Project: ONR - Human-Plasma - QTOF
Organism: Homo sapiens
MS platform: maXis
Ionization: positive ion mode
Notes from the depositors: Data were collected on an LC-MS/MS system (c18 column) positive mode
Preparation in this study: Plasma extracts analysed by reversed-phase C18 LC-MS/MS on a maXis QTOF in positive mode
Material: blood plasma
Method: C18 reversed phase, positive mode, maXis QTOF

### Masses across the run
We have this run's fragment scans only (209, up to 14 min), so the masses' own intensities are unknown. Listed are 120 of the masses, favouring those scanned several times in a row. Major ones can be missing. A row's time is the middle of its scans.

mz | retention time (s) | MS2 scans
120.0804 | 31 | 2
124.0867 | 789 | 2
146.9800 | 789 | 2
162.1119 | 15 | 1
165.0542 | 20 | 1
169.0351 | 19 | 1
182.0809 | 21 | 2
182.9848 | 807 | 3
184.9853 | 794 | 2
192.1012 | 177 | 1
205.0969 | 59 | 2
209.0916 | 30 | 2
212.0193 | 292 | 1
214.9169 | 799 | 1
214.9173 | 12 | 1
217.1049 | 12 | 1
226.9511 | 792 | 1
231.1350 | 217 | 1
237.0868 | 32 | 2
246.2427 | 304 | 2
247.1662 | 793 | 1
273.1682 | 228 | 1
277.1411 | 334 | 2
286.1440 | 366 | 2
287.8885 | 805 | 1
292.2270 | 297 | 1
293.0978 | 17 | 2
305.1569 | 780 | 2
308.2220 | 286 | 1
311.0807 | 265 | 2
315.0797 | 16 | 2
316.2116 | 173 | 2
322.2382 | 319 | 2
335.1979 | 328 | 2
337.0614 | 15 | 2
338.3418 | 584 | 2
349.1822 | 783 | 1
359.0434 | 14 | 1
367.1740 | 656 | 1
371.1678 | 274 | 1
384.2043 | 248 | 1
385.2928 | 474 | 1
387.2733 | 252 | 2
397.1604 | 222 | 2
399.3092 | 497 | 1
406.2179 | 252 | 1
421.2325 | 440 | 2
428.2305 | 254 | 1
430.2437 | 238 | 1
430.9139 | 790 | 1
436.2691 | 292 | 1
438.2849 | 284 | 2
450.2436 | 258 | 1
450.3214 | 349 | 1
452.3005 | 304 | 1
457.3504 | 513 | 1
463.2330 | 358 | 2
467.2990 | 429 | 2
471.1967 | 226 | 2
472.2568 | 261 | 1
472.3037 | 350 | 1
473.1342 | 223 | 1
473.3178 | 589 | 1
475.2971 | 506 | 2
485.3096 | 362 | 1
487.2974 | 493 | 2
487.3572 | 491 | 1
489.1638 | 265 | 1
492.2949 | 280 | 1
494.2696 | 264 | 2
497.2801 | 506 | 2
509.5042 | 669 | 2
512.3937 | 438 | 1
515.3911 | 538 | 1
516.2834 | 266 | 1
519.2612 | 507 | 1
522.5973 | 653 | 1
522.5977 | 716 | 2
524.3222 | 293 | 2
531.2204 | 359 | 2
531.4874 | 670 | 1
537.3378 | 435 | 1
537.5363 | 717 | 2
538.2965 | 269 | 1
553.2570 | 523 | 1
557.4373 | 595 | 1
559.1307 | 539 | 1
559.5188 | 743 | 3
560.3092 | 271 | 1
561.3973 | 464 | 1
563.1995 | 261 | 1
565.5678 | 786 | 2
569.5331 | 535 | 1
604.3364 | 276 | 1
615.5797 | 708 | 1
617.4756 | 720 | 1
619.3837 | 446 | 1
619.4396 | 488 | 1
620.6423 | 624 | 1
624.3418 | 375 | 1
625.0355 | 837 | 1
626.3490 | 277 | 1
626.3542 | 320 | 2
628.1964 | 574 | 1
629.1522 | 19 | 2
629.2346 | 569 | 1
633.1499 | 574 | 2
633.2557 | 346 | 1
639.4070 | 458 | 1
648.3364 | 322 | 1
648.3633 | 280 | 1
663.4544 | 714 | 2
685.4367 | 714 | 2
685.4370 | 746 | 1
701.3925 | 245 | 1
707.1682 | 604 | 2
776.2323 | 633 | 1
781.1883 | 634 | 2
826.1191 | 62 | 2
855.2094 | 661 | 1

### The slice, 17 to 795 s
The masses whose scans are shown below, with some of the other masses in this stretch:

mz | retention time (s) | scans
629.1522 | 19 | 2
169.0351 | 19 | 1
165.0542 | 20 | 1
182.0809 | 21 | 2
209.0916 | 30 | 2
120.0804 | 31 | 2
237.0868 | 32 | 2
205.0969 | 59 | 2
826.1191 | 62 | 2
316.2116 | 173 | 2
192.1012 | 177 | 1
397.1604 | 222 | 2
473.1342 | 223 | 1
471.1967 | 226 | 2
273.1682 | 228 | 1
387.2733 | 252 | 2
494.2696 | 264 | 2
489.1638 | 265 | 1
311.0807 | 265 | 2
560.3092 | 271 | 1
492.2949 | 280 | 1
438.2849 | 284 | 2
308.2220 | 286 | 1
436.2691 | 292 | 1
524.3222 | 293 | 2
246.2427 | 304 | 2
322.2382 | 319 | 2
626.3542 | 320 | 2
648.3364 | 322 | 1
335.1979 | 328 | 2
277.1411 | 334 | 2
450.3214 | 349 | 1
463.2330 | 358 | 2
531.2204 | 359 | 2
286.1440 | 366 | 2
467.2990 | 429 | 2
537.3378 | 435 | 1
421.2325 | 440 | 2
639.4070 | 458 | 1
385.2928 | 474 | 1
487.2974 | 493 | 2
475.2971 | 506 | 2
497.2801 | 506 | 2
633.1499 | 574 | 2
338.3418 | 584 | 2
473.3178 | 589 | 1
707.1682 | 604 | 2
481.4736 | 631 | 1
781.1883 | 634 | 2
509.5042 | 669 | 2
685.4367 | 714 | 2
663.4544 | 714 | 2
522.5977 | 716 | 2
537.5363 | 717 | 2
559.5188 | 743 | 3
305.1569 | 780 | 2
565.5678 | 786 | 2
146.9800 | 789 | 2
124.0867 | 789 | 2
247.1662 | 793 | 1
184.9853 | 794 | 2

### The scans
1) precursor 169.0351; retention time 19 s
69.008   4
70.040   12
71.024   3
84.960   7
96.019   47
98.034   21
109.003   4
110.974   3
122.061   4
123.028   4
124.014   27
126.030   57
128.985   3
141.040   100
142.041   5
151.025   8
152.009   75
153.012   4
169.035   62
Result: Uric acid, C5H4N4O3, [M+H]+, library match (level 2). SMILES O=c1[nH]c(=O)c2[nH]c(=O)[nH]c2[nH]1.
Peak formulas, by exact mass:
- 96.019 C3H2N3O+
- 98.034 C3H4N3O+
- 124.014 C4H2N3O2+
- 126.030 C4H4N3O2+
- 141.040 C4H5N4O2+
- 151.025 C5H3N4O2+
- 169.035 C5H5N4O3+ (precursor)

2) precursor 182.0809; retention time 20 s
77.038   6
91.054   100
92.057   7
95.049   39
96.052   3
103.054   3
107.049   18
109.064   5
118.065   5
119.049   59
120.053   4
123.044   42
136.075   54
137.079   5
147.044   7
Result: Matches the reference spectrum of Tyrosine. Formula C9H11NO3, ion [M+H]+, structure c1(CC(N)C(=O)O)ccc(O)cc1.
Peak formulas, by exact mass:
- 77.038 C6H5+ phenyl
- 91.054 C7H7+ benzyl/tropylium
- 95.049 C6H7O+
- 103.054 C8H7+
- 107.049 C7H7O+ hydroxybenzyl
- 109.064 C7H9O+
- 118.065 C8H8N+
- 119.049 C8H7O+
- 123.044 C7H7O2+
- 136.075 C8H10NO+ tyrosine immonium
- 147.044 C9H7O2+

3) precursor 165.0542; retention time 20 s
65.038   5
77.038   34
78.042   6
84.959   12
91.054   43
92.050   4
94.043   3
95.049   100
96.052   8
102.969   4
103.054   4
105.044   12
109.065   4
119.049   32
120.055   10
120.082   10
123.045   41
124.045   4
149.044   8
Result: Elutes with scan 2, and together they fit one molecule, C9H11NO3, as [M+H]+ there and [M+H-NH3]+ here. So this ion is probably C9H9O3+.
Peak formulas, by exact mass:
- 65.038 C5H5+
- 77.038 C6H5+
- 91.054 C7H7+
- 95.049 C6H7O+
- 109.065 C7H9O+
- 119.049 C8H7O+

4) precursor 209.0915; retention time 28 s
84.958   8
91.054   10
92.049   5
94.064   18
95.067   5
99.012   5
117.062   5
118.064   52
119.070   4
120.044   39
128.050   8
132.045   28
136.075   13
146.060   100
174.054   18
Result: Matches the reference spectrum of Kynurenine. Formula C10H12N2O3, ion [M+H]+, structure Nc1ccccc1C(=O)CC(N)C(=O)O.
Peak formulas, by exact mass:
- 91.054 C7H7+
- 92.049 C6H6N+
- 94.064 C6H8N+
- 118.064 C8H8N+
- 120.044 C7H6NO+
- 128.050 C9H6N+
- 132.045 C8H6NO+
- 136.075 C8H10NO+
- 146.060 C9H8NO+
- 174.054 C10H8NO2+

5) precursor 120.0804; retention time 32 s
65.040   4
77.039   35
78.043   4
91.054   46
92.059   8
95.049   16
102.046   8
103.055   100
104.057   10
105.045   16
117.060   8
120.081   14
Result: Ion formula C8H10N+; adduct and structure open. (p = 1.00).
Peak formulas, by exact mass:
- 77.039 C6H5+
- 91.054 C7H7+
- 103.055 C8H7+
- 120.081 C8H10N+ (precursor)

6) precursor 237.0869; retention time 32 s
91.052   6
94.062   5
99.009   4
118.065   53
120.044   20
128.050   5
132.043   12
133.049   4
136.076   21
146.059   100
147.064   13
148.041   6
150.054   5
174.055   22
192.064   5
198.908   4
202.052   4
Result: Level 3: C11H12N2O4 | [M+H]+ | Formylkynurenine or isomer | NC(CC(=O)c1ccccc1NC=O)C(=O)O.
Peak formulas, by exact mass:
- 118.065 C8H8N+
- 120.044 C7H6NO+
- 132.043 C8H6NO+
- 136.076 C8H10NO+
- 146.059 C9H8NO+
- 150.054 C8H8NO2+
- 174.055 C10H8NO2+
- 192.064 C10H10NO3+

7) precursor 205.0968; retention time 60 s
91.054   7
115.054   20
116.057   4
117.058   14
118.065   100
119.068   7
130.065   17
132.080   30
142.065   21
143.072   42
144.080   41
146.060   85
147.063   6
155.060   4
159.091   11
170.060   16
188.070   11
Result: [M+H]+ of Tryptophan (C11H12N2O2); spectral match. C(c1c[nH]c2ccccc12)C(N)C(=O)O.
Peak formulas, by exact mass:
- 91.054 C7H7+
- 115.054 C9H7+
- 117.058 C8H7N+•
- 118.065 C8H8N+
- 130.065 C9H8N+ indolylmethyl (quinolinium)
- 132.080 C9H10N+
- 142.065 C10H8N+
- 143.072 C10H9N+•
- 144.080 C10H10N+
- 146.060 C9H8NO+
- 159.091 C10H11N2+ tryptophan immonium
- 170.060 C11H8NO+
- 188.070 C11H10NO2+

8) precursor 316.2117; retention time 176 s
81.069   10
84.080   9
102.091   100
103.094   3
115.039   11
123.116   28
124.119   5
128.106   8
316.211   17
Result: Likely formula C16H29NO5 ([M+H]+, ion C16H30NO5+). (p = 0.91).
Peak formulas, by exact mass:
- 81.069 C6H9+
- 84.080 C5H10N+
- 102.091 C5H12NO+
- 115.039 C5H7O3+
- 123.116 C9H15+
- 128.106 C7H14NO+
- 316.211 C16H30NO5+ (precursor)
Structure candidates for C16H29NO5 [M+H]+, most likely first:
- COC(=O)CCC(=O)OCCN1C(C)(C)CC(O)CC1(C)C (0.11)
- CC1(C)CC(OC(=O)CCCC(=O)O)CC(C)(C)N1CCO (in silico) (0.03)
- COC(=O)CCC(=O)OC1CC(C)(C)N(CCO)C(C)(C)C1 (in silico) (0.03)
- something else (0.83)

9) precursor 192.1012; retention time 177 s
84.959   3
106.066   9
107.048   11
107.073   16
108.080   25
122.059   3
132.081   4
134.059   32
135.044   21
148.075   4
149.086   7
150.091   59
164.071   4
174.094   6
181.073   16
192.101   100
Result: Ion formula C11H14NO2+; adduct and structure open. (p = 1.00).
Peak formulas, by exact mass:
- 106.066 C7H8N+
- 107.073 C7H9N+•
- 108.080 C7H10N+
- 122.059 C7H8NO+
- 132.081 C9H10N+
- 134.059 C8H8NO+
- 135.044 C8H7O2+
- 148.075 C9H10NO+
- 150.091 C9H12NO+
- 164.071 C9H10NO2+
- 192.101 C11H14NO2+ (precursor)

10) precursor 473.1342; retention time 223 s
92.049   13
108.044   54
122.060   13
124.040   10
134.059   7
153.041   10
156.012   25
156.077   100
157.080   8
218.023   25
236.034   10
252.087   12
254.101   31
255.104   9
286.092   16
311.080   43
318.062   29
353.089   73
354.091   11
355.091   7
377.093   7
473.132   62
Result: Likely formula C18H24N4O9S ([M+H]+, ion C18H25N4O9S+). (p = 0.98). Likely class: Benzene and substituted derivatives.
Peak formulas, by exact mass:
- 92.049 C6H6N+
- 108.044 C6H6NO+
- 122.060 C7H8NO+
- 124.040 C6H6NO2+
- 153.041 C5H5N4O2+
- 156.012 C6H6NO2S+
- 156.077 C6H10N3O2+
- 252.087 C12H14NO5+
- 254.101 C12H16NO5+
- 286.092 C12H16NO7+
- 311.080 C12H15N4O4S+
- 377.093 C16H17N4O5S+
- 473.132 C18H25N4O9S+ (precursor)
Structure candidates for C18H24N4O9S [M+H]+, most likely first:
- COc1cc(NS(=O)(=O)c2ccc(NC3OC(CO)C(O)C(O)C3O)cc2)nc(OC)n1 (in silico) (0.18)
- something else (0.82)

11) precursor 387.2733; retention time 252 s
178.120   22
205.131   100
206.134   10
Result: Ion formula C20H36N4NaO2+; adduct and structure open. (p = 0.98).
Peak formulas, by exact mass:
- 178.120 C9H17NNaO+
- 205.131 C10H18N2NaO+

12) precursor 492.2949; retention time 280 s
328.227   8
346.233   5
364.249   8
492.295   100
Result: Ion formula C27H42NO7+; adduct and structure open. (p = 0.92).
Peak formulas, by exact mass:
- 328.227 C21H30NO2+
- 364.249 C21H34NO4+
- 492.295 C27H42NO7+ (precursor)

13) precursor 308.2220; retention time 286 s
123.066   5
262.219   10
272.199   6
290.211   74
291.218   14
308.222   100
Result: Likely formula C18H29NO3 ([M+H]+, ion C18H30NO3+). (p = 0.99).
Peak formulas, by exact mass:
- 290.211 C18H28NO2+
- 291.218 C18H29NO2+•
- 308.222 C18H30NO3+ (precursor)
Structure candidates for C18H29NO3 [M+H]+, most likely first:
- 1-hydroxy-12-(5-hydroxy-6-methylpyridin-2-yl)dodecan-6-one, Cc1nc(CCCCCCC(=O)CCCCCO)ccc1O (0.06)
- 12-(4-hydroxyanilino)dodecanoic acid, O=C(O)CCCCCCCCCCCNc1ccc(O)cc1 (0.04)
- O=C(O)CC1(CN2CC3(CCCCC3)CC2=O)CCCCC1 (0.03)
- something else (0.87)

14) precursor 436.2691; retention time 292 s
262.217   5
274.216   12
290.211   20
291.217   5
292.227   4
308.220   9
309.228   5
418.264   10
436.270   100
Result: Ion formula C24H38NO6+; adduct and structure open. (p = 0.99).
Peak formulas, by exact mass:
- 262.217 C17H28NO+
- 274.216 C18H28NO+
- 290.211 C18H28NO2+
- 291.217 C15H31O5+
- 292.227 C18H30NO2+
- 308.220 C18H30NO3+
- 309.228 C15H33O6+
- 436.270 C24H38NO6+ (precursor)

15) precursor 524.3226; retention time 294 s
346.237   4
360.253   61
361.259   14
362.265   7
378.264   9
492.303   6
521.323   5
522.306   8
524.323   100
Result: Likely formula C28H45NO8 ([M+H]+, ion C28H46NO8+). (p = 0.93).
Peak formulas, by exact mass:
- 346.237 C21H32NO3+
- 360.253 C22H34NO3+
- 378.264 C22H36NO4+
- 524.323 C28H46NO8+ (precursor)

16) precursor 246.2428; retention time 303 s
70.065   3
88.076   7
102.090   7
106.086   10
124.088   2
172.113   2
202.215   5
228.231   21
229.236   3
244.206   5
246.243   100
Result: Ion formula C14H32NO2+; adduct and structure open. (p = 1.00).
Peak formulas, by exact mass:
- 202.215 C12H28NO+
- 228.231 C14H30NO+
- 246.243 C14H32NO2+ (precursor)

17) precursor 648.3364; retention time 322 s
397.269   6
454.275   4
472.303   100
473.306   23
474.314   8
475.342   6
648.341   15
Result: Likely formula C32H51NO11 ([M+Na]+, ion C32H51NNaO11+). (p = 0.97). Likely class: Steroids and steroid derivatives.
Peak formulas, by exact mass:
- 397.269 C24H38NaO3+
- 472.303 C26H43NNaO5+
- 475.342 C29H47O5+
- 648.341 C32H51NNaO11+ (precursor)
Structure candidates for C32H51NO11 [M+Na]+, most likely first:
- Glycochenodeoxycholic acid 3-glucuronide, CC(CCC(=O)NCC(=O)O)C1CCC2C3C(O)CC4CC(OC5OC(C(=O)O)C(O)C(O)C5O)CCC4(C)C3CCC12C (0.14)
- CC(CCC(=O)NCC(=O)O)C1CCC2C3CCC4CC(OC5OC(C(=O)O)C(O)C(O)C5O)CCC4(C)C3CC(O)C12C (in silico) (0.10)
- something else (0.76)

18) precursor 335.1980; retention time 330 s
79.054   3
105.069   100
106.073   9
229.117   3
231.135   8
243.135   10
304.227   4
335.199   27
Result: Likely formula C19H22N6 ([M+H]+, ion C19H23N6+). (p = 0.98).
Peak formulas, by exact mass:
- 105.069 C8H9+
- 231.135 C11H15N6+
- 243.135 C12H15N6+
- 335.199 C19H23N6+ (precursor)
Structure candidates for C19H22N6 [M+H]+, most likely first:
- 2-N,4-N-bis(2-phenylethyl)-1,3,5-triazine-2,4,6-triamine, Nc1nc(NCCc2ccccc2)nc(NCCc2ccccc2)n1 (0.05)
- Cc1ccccc1CNc1nc(N)nc(NCc2ccccc2C)n1 (in silico) (0.05)
- Cc1ccc(CNc2nc(N)nc(NCc3ccc(C)cc3)n2)cc1 (in silico) (0.03)
- something else (0.87)

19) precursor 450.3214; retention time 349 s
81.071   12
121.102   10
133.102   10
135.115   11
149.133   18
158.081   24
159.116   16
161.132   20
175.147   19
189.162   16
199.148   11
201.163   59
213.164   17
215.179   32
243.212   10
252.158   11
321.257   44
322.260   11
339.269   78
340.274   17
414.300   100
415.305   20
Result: Level 3: C26H43NO5 | [M+H]+ | Glycoursodeoxycholic acid or isomer | CC(CCC(=O)NCC(=O)O)C1CCC2C3C(O)CC4CC(O)CCC4(C)C3CCC12C Could also be glycodeoxycholic acid (CC(CCC(=O)NCC(=O)O)C1CCC2C3CCC4CC(O)CCC4(C)C3CC(O)C12C).
Peak formulas, by exact mass:
- 121.102 C9H13+
- 149.133 C11H17+
- 158.081 C7H12NO3+
- 159.116 C12H15+
- 161.132 C12H17+
- 175.147 C13H19+
- 199.148 C15H19+
- 201.163 C15H21+
- 213.164 C16H21+
- 215.179 C16H23+
- 252.158 C14H22NO3+
- 321.257 C24H33+
- 339.269 C24H35O+
- 414.300 C26H40NO3+

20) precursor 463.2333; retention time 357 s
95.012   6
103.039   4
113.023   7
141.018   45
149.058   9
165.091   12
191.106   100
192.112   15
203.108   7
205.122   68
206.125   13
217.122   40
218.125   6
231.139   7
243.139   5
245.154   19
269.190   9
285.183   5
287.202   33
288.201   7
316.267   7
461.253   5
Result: Ion formula C25H35O8+; adduct and structure open. (p = 0.98).
Peak formulas, by exact mass:
- 95.012 C5H3O2+
- 103.039 C4H7O3+
- 113.023 C5H5O3+
- 141.018 C6H5O4+
- 165.091 C10H13O2+
- 191.106 C12H15O2+
- 205.122 C13H17O2+
- 217.122 C14H17O2+
- 231.139 C15H19O2+
- 245.154 C16H21O2+
- 269.190 C19H25O+
- 285.183 C19H25O2+
- 287.202 C19H27O2+

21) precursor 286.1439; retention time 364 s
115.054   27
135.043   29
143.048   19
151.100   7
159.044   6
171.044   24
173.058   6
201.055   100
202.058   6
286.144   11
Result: C17H19NO3, seen as [M+H]+. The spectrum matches Piperine, O=C(C=CC=Cc1ccc2c(c1)OCO2)N1CCCCC1 (MSI level 2).
Peak formulas, by exact mass:
- 115.054 C9H7+
- 135.043 C8H7O2+
- 143.048 C10H7O+
- 159.044 C10H7O2+
- 171.044 C11H7O2+
- 201.055 C12H9O3+
- 286.144 C17H20NO3+ (precursor)

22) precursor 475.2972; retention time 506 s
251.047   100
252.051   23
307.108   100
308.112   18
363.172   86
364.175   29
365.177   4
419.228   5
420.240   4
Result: Likely formula C28H43O4P ([M+H]+, ion C28H44O4P+). (p = 0.90).
Peak formulas, by exact mass:
- 251.047 C12H12O4P+
- 307.108 C16H20O4P+
- 363.172 C20H28O4P+

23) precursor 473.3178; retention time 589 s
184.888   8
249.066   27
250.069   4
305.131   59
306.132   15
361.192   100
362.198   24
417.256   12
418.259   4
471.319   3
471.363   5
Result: Likely formula C29H45O3P ([M+H]+, ion C29H46O3P+). (p = 0.94).
Peak formulas, by exact mass:
- 249.066 C13H14O3P+
- 305.131 C17H22O3P+
- 361.192 C21H30O3P+
- 417.256 C25H38O3P+
Structure candidates for C29H45O3P [M+H]+, most likely first:
- CC(C)(C)c1ccc(OP(C)(=O)Oc2ccc(C(C)(C)C)cc2C(C)(C)C)c(C(C)(C)C)c1 (0.25)
- bis(2,4-ditert-butylphenyl) methyl phosphite, COP(Oc1ccc(C(C)(C)C)cc1C(C)(C)C)Oc1ccc(C(C)(C)C)cc1C(C)(C)C (0.14)
- Cc1cc(C(C)(C)C)c(OP(O)Oc2ccc(C(C)(C)C)cc2C(C)(C)C)c(C(C)(C)C)c1 (0.11)
- something else (0.50)

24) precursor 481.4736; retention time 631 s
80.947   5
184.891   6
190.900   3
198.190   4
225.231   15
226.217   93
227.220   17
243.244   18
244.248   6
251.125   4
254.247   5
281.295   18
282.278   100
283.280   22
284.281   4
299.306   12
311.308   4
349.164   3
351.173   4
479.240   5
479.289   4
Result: Likely formula C30H60N2O2 ([M+H]+, ion C30H61N2O2+). (p = 0.96).
Peak formulas, by exact mass:
- 225.231 C14H29N2+
- 226.217 C14H28NO+
- 243.244 C14H31N2O+
- 254.247 C16H32NO+
- 281.295 C18H37N2+
- 282.278 C18H36NO+
- 299.306 C18H39N2O+
Structure candidates for C30H60N2O2 [M+H]+, most likely first:
- CCCCCCCCCCCCCCCC(=O)NCCNC(=O)CCCCCCCCCCC (in silico) (0.18)
- something else (0.82)

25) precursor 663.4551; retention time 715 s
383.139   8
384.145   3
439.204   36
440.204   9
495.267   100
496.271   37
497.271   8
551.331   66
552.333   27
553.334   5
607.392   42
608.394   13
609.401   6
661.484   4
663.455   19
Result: Level 2: Tris(2,4-di-tert-butylphenyl)phosphate | C42H63O4P | [M+H]+ | CC(C)(C)c1ccc(OP(=O)(Oc2ccc(C(C)(C)C)cc2C(C)(C)C)Oc2ccc(C(C)(C)C)cc2C(C)(C)C)c(C(C)(C)C)c1.
Peak formulas, by exact mass:
- 383.139 C22H24O4P+
- 439.204 C26H32O4P+
- 495.267 C30H40O4P+
- 551.331 C34H48O4P+
- 607.392 C38H56O4P+
- 663.455 C42H64O4P+ (precursor)

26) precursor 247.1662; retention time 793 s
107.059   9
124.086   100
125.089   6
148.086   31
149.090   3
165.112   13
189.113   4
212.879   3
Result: Ion formula C12H19N6+; adduct and structure open. This ion alone may not settle the call. (p = 0.95).
Peak formulas, by exact mass:
- 107.059 C6H7N2+
- 124.086 C6H10N3+
- 148.086 C8H10N3+

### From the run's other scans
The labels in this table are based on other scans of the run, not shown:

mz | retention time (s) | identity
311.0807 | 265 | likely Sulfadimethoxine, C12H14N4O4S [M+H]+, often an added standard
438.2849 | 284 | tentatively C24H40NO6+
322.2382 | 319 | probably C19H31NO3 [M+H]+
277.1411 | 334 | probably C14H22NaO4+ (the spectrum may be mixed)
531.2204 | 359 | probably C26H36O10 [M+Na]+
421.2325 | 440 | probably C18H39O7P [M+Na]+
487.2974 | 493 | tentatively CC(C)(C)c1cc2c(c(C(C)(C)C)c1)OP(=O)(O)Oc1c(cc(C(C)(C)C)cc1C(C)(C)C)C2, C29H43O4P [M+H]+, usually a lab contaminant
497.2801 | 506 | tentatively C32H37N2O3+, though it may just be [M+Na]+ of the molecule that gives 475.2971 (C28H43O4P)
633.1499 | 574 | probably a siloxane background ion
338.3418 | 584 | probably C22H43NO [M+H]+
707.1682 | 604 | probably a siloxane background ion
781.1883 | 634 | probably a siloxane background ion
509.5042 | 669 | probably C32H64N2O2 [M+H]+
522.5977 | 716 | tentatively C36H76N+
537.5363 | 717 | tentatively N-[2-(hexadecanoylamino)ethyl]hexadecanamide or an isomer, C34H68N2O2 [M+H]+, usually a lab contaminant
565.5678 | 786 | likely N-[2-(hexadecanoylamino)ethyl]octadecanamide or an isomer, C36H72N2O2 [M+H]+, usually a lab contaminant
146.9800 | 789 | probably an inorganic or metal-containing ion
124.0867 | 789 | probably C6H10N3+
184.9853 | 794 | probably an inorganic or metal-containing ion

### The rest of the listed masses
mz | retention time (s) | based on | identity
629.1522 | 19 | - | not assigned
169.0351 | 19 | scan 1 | putatively Uric acid, C5H4N4O3 [M+H]+
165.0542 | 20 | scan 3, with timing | probably [M+H-NH3]+ of the molecule that gives 182.0809 (putatively Tyrosine)
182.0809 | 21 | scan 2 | putatively Tyrosine, C9H11NO3 [M+H]+
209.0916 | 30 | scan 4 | putatively Kynurenine, C10H12N2O3 [M+H]+
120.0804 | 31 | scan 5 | C8H10N+
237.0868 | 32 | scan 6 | tentatively Formylkynurenine or an isomer, C11H12N2O4 [M+H]+
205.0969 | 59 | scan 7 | putatively Tryptophan, C11H12N2O2 [M+H]+
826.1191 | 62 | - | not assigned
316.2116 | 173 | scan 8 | probably C16H29NO5 [M+H]+
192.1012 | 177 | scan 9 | C11H14NO2+
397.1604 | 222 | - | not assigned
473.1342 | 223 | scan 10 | probably C18H24N4O9S [M+H]+
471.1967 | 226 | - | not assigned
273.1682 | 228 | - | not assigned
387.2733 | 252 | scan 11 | C20H36N4NaO2+
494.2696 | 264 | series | probably an ethoxylated polymer, one of a series 44.026 Da apart in neutral mass
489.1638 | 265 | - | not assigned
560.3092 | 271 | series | probably an ethoxylated polymer, one of a series 44.026 Da apart in neutral mass
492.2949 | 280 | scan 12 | C27H42NO7+
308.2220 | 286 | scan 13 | probably C18H29NO3 [M+H]+
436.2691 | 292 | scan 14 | C24H38NO6+
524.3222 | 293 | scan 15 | probably C28H45NO8 [M+H]+
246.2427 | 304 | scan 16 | C14H32NO2+
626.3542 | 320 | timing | probably [M+H]+ of the molecule that gives 648.3364 (C32H51NO11)
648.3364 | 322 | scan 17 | probably C32H51NO11 [M+Na]+
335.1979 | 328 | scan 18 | probably C19H22N6 [M+H]+
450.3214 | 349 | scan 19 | tentatively Glycoursodeoxycholic acid or an isomer, C26H43NO5 [M+H]+
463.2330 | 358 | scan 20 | C25H35O8+
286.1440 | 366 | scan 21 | putatively Piperine, C17H19NO3 [M+H]+
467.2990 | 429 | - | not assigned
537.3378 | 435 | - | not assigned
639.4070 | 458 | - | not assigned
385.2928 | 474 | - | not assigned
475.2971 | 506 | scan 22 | probably C28H43O4P [M+H]+
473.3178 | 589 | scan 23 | probably C29H45O3P [M+H]+
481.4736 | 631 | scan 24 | probably C30H60N2O2 [M+H]+
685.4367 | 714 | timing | probably [M+Na]+ of the molecule that gives 663.4544 (putatively Tris(2,4-di-tert-butylphenyl)phosphate), usually a lab contaminant
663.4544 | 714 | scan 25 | putatively Tris(2,4-di-tert-butylphenyl)phosphate, C42H63O4P [M+H]+, usually a lab contaminant
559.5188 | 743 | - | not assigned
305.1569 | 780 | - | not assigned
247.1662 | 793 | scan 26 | probably C12H19N6+

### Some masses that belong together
- At 21 s, 2 masses probably come from one molecule, putatively Tyrosine (C9H11NO3): 182.0809 [M+H]+ and 165.0542 [M+H-NH3]+.
- At 322 s, 2 masses probably come from one molecule, C32H51NO11: 648.3364 [M+Na]+ and 626.3542 [M+H]+.
- At 714 s, 2 masses probably come from one molecule, putatively Tris(2,4-di-tert-butylphenyl)phosphate (C42H63O4P), usually a lab contaminant: 663.4544 [M+H]+ and 685.4367 [M+Na]+.